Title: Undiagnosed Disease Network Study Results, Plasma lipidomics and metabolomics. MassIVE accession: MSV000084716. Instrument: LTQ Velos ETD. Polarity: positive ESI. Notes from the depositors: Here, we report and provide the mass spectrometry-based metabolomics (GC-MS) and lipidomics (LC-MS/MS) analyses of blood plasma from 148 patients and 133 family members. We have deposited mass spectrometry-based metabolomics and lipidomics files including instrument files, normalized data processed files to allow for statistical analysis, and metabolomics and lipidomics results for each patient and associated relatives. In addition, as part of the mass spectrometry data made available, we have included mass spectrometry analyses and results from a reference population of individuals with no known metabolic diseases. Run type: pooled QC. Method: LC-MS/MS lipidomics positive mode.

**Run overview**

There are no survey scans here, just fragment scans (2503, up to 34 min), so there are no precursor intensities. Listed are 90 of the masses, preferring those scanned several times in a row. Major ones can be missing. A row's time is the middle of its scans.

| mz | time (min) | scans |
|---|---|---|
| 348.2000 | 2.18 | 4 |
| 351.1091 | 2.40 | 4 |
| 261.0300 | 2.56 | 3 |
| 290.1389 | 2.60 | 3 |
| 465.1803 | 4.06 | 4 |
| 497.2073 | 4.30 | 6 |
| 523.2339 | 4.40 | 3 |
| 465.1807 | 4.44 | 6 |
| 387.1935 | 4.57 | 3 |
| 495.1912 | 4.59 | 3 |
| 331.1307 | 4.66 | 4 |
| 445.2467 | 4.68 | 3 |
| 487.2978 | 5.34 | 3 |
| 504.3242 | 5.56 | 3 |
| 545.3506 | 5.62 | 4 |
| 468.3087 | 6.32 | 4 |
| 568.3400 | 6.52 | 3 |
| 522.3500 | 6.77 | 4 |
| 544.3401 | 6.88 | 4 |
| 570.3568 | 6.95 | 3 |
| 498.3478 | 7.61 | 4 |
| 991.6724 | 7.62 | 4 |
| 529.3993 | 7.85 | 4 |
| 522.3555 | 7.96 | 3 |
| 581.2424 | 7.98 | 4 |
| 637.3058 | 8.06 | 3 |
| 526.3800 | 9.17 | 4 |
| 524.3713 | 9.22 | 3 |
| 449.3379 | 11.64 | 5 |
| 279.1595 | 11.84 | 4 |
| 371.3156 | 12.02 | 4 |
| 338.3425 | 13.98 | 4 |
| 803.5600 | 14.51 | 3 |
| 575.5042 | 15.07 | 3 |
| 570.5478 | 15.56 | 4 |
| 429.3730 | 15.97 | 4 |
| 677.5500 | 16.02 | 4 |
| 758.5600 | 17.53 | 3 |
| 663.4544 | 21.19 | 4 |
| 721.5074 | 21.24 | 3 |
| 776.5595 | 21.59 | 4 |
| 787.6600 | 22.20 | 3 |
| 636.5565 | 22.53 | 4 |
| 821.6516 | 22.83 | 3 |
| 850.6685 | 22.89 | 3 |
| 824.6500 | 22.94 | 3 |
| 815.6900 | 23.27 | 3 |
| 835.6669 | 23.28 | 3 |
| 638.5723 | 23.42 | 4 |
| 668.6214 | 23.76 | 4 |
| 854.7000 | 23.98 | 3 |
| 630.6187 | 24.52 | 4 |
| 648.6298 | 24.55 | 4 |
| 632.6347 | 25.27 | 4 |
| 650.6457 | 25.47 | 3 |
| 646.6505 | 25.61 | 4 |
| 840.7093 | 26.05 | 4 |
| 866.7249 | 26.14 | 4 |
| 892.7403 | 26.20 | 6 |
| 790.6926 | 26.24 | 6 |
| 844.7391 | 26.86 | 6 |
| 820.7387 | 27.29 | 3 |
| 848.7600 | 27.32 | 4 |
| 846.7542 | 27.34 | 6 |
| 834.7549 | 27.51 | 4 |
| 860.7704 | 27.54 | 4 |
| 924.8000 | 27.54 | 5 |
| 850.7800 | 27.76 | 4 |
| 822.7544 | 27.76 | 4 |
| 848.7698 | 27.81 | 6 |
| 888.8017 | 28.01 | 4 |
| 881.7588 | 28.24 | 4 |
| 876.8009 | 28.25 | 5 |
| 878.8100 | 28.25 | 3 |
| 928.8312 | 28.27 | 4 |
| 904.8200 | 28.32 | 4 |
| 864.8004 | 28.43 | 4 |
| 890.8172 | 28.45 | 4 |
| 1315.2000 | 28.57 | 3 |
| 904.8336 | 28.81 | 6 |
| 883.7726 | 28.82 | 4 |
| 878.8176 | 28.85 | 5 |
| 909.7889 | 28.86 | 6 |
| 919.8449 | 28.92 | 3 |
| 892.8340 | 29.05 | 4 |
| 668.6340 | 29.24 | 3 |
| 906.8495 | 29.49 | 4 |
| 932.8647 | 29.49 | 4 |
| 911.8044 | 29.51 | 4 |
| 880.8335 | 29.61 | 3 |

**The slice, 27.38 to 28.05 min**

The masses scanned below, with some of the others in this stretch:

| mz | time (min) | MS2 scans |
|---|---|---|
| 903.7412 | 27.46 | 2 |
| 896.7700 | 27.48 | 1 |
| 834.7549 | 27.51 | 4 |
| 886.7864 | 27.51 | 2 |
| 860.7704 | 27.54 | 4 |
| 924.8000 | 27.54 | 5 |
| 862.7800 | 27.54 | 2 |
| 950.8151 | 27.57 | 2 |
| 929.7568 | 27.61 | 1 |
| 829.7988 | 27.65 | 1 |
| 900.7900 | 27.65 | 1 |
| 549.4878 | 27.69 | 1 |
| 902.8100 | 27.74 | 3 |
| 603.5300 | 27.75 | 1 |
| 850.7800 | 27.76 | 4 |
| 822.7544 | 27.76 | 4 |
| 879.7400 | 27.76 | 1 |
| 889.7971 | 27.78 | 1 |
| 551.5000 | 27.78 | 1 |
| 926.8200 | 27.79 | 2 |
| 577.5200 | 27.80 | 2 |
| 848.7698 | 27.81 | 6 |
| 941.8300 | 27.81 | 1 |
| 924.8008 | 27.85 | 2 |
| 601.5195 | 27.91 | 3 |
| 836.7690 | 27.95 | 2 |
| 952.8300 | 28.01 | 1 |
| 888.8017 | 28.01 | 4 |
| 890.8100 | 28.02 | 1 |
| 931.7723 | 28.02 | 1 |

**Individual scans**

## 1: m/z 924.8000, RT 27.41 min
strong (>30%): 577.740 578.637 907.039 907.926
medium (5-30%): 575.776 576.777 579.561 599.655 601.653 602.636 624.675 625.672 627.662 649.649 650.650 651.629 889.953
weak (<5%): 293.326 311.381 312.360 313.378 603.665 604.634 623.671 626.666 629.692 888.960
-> Tentative composition C59H106NO6+.

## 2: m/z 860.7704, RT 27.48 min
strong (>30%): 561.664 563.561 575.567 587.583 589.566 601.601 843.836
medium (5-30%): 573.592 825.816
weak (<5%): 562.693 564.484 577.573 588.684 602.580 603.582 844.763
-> Tentative composition C54H102NO6+.

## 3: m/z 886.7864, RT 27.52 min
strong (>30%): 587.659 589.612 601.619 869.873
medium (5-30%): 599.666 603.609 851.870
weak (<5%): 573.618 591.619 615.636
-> Tentative composition C56H104NO6+.

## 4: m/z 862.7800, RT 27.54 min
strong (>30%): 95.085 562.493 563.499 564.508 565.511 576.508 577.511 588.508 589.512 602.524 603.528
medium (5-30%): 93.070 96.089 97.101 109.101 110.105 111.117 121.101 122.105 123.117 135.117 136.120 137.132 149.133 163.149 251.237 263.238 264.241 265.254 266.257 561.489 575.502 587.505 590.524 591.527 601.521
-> Tentative composition C54H102NO6+. The selected precursor is its M+2 isotope peak.

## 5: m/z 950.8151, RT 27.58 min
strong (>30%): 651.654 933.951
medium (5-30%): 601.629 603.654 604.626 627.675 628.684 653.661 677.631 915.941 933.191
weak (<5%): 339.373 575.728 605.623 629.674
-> Tentative composition C61H108NO6+. This scan alone may not settle the call. Much of the strong signal is not assigned to this ion.

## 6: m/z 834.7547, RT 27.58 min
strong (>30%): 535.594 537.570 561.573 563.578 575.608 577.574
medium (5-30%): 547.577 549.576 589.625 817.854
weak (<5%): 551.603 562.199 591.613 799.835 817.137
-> Tentative composition C52H100NO6+. This scan alone may not settle the call.

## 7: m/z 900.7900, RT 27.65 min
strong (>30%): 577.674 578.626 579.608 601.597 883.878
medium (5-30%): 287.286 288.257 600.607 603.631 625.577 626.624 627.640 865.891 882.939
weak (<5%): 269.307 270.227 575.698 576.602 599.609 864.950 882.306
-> Tentative composition C57H104NO6+. The selected precursor is its M+2 isotope peak.

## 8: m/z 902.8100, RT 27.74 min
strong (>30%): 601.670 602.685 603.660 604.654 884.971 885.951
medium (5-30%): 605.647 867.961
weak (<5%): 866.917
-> Tentative composition C57H106NO6+. The selected precursor is its M+2 isotope peak.

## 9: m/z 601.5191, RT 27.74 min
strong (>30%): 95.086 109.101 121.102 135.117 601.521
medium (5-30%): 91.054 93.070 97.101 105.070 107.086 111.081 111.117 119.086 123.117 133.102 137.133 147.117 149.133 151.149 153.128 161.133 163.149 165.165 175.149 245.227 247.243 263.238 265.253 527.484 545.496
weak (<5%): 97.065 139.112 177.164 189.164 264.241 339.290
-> Ion C39H69O4+, likely [M+H-H2O]+ of C39H70O5; structure open. (p = 0.85).
Peak formulas, by exact mass:
- m/z 91.054 C7H7+
- m/z 93.070 C7H9+
- m/z 95.086 C7H11+
- m/z 97.065 C6H9O+
- m/z 97.101 C7H13+
- m/z 105.070 C8H9+
- m/z 107.086 C8H11+
- m/z 109.101 C8H13+
- m/z 111.081 C7H11O+
- m/z 111.117 C8H15+
- m/z 119.086 C9H11+
- m/z 121.102 C9H13+
- m/z 123.117 C9H15+
- m/z 133.102 C10H13+
- m/z 135.117 C10H15+
- m/z 137.133 C10H17+
- m/z 139.112 C9H15O+
- m/z 147.117 C11H15+
- m/z 149.133 C11H17+
- m/z 151.149 C11H19+
- m/z 153.128 C10H17O+
- m/z 161.133 C12H17+
- m/z 163.149 C12H19+
- m/z 165.165 C12H21+
- m/z 175.149 C13H19+
- m/z 177.164 C13H21+
- m/z 189.164 C14H21+
- m/z 245.227 C18H29+
- m/z 247.243 C18H31+
- m/z 263.238 C18H31O+
- m/z 265.253 C18H33O+
- m/z 339.290 C21H39O3+
- m/z 527.484 C36H63O2+ (C3H6O2 lost)
- m/z 545.496 C36H65O3+ (C3H4O lost)
- m/z 601.521 C39H69O4+ (precursor)

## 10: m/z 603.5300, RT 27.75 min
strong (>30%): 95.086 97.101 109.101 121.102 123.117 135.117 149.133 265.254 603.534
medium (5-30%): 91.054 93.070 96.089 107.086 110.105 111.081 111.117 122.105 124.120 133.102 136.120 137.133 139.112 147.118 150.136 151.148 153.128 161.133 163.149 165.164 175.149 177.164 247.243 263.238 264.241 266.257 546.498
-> Tentative formulas, best first: C34H71N2O6+ 0.65. If C34H71N2O6+: assigned ions: 265.254 C18H33O+, 263.238 C18H31O+, 247.243 C18H31+, 177.164 C13H21+, 175.149 C13H19+, 165.164 C12H21+, 163.149 C12H19+, 161.133 C12H17+, 153.128 C10H17O+, 151.148 C11H19+, 149.133 C11H17+, 147.118 C11H15+, 139.112 C9H15O+, 137.133 C10H17+, 135.117 C10H15+, 133.102 C10H13+, 123.117 C9H15+, 121.102 C9H13+, 111.117 C8H15+, 111.081 C7H11O+, 109.101 C8H13+, 107.086 C8H11+, 97.101 C7H13+, 95.086 C7H11+, 93.070 C7H9+, 91.054 C7H7+. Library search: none.

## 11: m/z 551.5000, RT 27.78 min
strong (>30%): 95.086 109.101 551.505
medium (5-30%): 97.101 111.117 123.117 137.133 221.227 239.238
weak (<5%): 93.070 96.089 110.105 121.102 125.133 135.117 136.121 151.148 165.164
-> The ion is C35H67O4+. (p = 1.00). Class: Glycerolipids.
Peak formulas, by exact mass:
- m/z 95.086 C7H11+
- m/z 97.101 C7H13+
- m/z 109.101 C8H13+
- m/z 111.117 C8H15+
- m/z 121.102 C9H13+
- m/z 123.117 C9H15+
- m/z 125.133 C9H17+
- m/z 135.117 C10H15+
- m/z 137.133 C10H17+
- m/z 151.148 C11H19+
- m/z 165.164 C12H21+
- m/z 221.227 C16H29+
- m/z 239.238 C16H31O+
- m/z 551.505 C35H67O4+ (precursor)

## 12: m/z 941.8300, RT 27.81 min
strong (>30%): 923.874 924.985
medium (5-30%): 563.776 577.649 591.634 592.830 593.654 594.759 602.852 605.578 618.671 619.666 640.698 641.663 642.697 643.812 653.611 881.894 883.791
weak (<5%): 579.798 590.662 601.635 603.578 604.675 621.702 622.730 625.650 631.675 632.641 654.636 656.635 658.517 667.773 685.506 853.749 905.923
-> The ion is C59H109N2O6+. Another ion of the same compound would help confirm this.

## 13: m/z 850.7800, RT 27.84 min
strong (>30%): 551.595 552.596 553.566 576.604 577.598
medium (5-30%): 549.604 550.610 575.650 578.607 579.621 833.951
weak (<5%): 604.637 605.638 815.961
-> Tentative composition C53H102NO6+. The selected precursor is its M+2 isotope peak.

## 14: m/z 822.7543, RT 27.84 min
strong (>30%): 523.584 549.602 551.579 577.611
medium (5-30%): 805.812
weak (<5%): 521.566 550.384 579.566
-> The ion is C51H100NO6+. This scan alone may not settle the call.

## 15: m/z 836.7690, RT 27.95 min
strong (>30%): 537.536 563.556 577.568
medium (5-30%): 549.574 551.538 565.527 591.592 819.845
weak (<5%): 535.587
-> Tentative composition C52H102NO6+. This scan alone may not settle the call.

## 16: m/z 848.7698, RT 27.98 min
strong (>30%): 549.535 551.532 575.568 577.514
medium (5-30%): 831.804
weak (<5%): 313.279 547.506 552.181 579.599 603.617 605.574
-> The ion is C53H102NO6+. This scan alone may not settle the call.

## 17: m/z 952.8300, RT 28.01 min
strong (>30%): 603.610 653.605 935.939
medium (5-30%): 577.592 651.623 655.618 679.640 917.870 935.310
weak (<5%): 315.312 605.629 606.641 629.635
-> Tentative composition C61H110NO6+. Much of the strong signal is not assigned to this ion.

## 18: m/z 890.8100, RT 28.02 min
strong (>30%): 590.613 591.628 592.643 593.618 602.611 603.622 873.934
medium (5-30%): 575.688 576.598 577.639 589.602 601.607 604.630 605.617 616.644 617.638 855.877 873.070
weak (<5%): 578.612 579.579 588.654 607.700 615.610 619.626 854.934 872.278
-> Tentative composition C56H106NO6+. The selected precursor is its M+2 isotope peak.

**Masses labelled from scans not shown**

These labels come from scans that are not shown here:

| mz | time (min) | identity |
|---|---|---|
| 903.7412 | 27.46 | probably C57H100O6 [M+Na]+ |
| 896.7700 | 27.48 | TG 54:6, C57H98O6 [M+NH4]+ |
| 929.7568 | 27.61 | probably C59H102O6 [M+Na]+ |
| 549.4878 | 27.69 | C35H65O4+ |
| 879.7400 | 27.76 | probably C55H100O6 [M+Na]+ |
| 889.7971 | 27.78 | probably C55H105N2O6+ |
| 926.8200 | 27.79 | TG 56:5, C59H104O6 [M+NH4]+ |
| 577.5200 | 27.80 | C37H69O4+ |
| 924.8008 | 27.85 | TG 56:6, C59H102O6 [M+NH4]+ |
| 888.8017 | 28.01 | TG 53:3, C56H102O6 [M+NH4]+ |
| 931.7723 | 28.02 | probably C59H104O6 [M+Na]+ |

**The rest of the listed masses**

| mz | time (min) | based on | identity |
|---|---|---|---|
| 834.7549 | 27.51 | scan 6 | tentatively C52H100NO6+ |
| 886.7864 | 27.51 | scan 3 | tentatively C56H104NO6+ |
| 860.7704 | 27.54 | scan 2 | tentatively C54H102NO6+ |
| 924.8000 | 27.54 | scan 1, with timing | probably [M+NH4]+ of the molecule that gives 929.7568 (C59H102O6) |
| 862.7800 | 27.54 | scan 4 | perhaps an isotope peak of C54H102NO6+ |
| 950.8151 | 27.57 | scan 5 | tentatively C61H108NO6+ (the spectrum may be mixed) |
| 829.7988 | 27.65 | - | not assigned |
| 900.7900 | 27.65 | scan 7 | perhaps an isotope peak of C57H104NO6+ |
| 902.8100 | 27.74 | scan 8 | perhaps an isotope peak of C57H106NO6+ |
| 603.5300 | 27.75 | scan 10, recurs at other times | not assigned (perhaps background, or a peak's tail) |
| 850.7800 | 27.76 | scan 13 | perhaps an isotope peak of C53H102NO6+ |
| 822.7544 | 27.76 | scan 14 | probably C51H100NO6+ |
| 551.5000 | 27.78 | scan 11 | C35H67O4+ |
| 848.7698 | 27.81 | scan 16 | probably C53H102NO6+ |
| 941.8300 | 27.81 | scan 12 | probably C59H109N2O6+ |
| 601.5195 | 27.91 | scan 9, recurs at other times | probably C39H70O5 [M+H-H2O]+ (perhaps background, or a peak's tail) |
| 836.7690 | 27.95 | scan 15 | tentatively C52H102NO6+ |
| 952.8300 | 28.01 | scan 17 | tentatively C61H110NO6+ (the spectrum may be mixed) |
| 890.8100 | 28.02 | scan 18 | perhaps an isotope peak of C56H106NO6+ |

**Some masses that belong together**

- At 27.61 min, 2 masses probably come from one molecule, C59H102O6: 929.7568 [M+Na]+ and 924.8000 [M+NH4]+.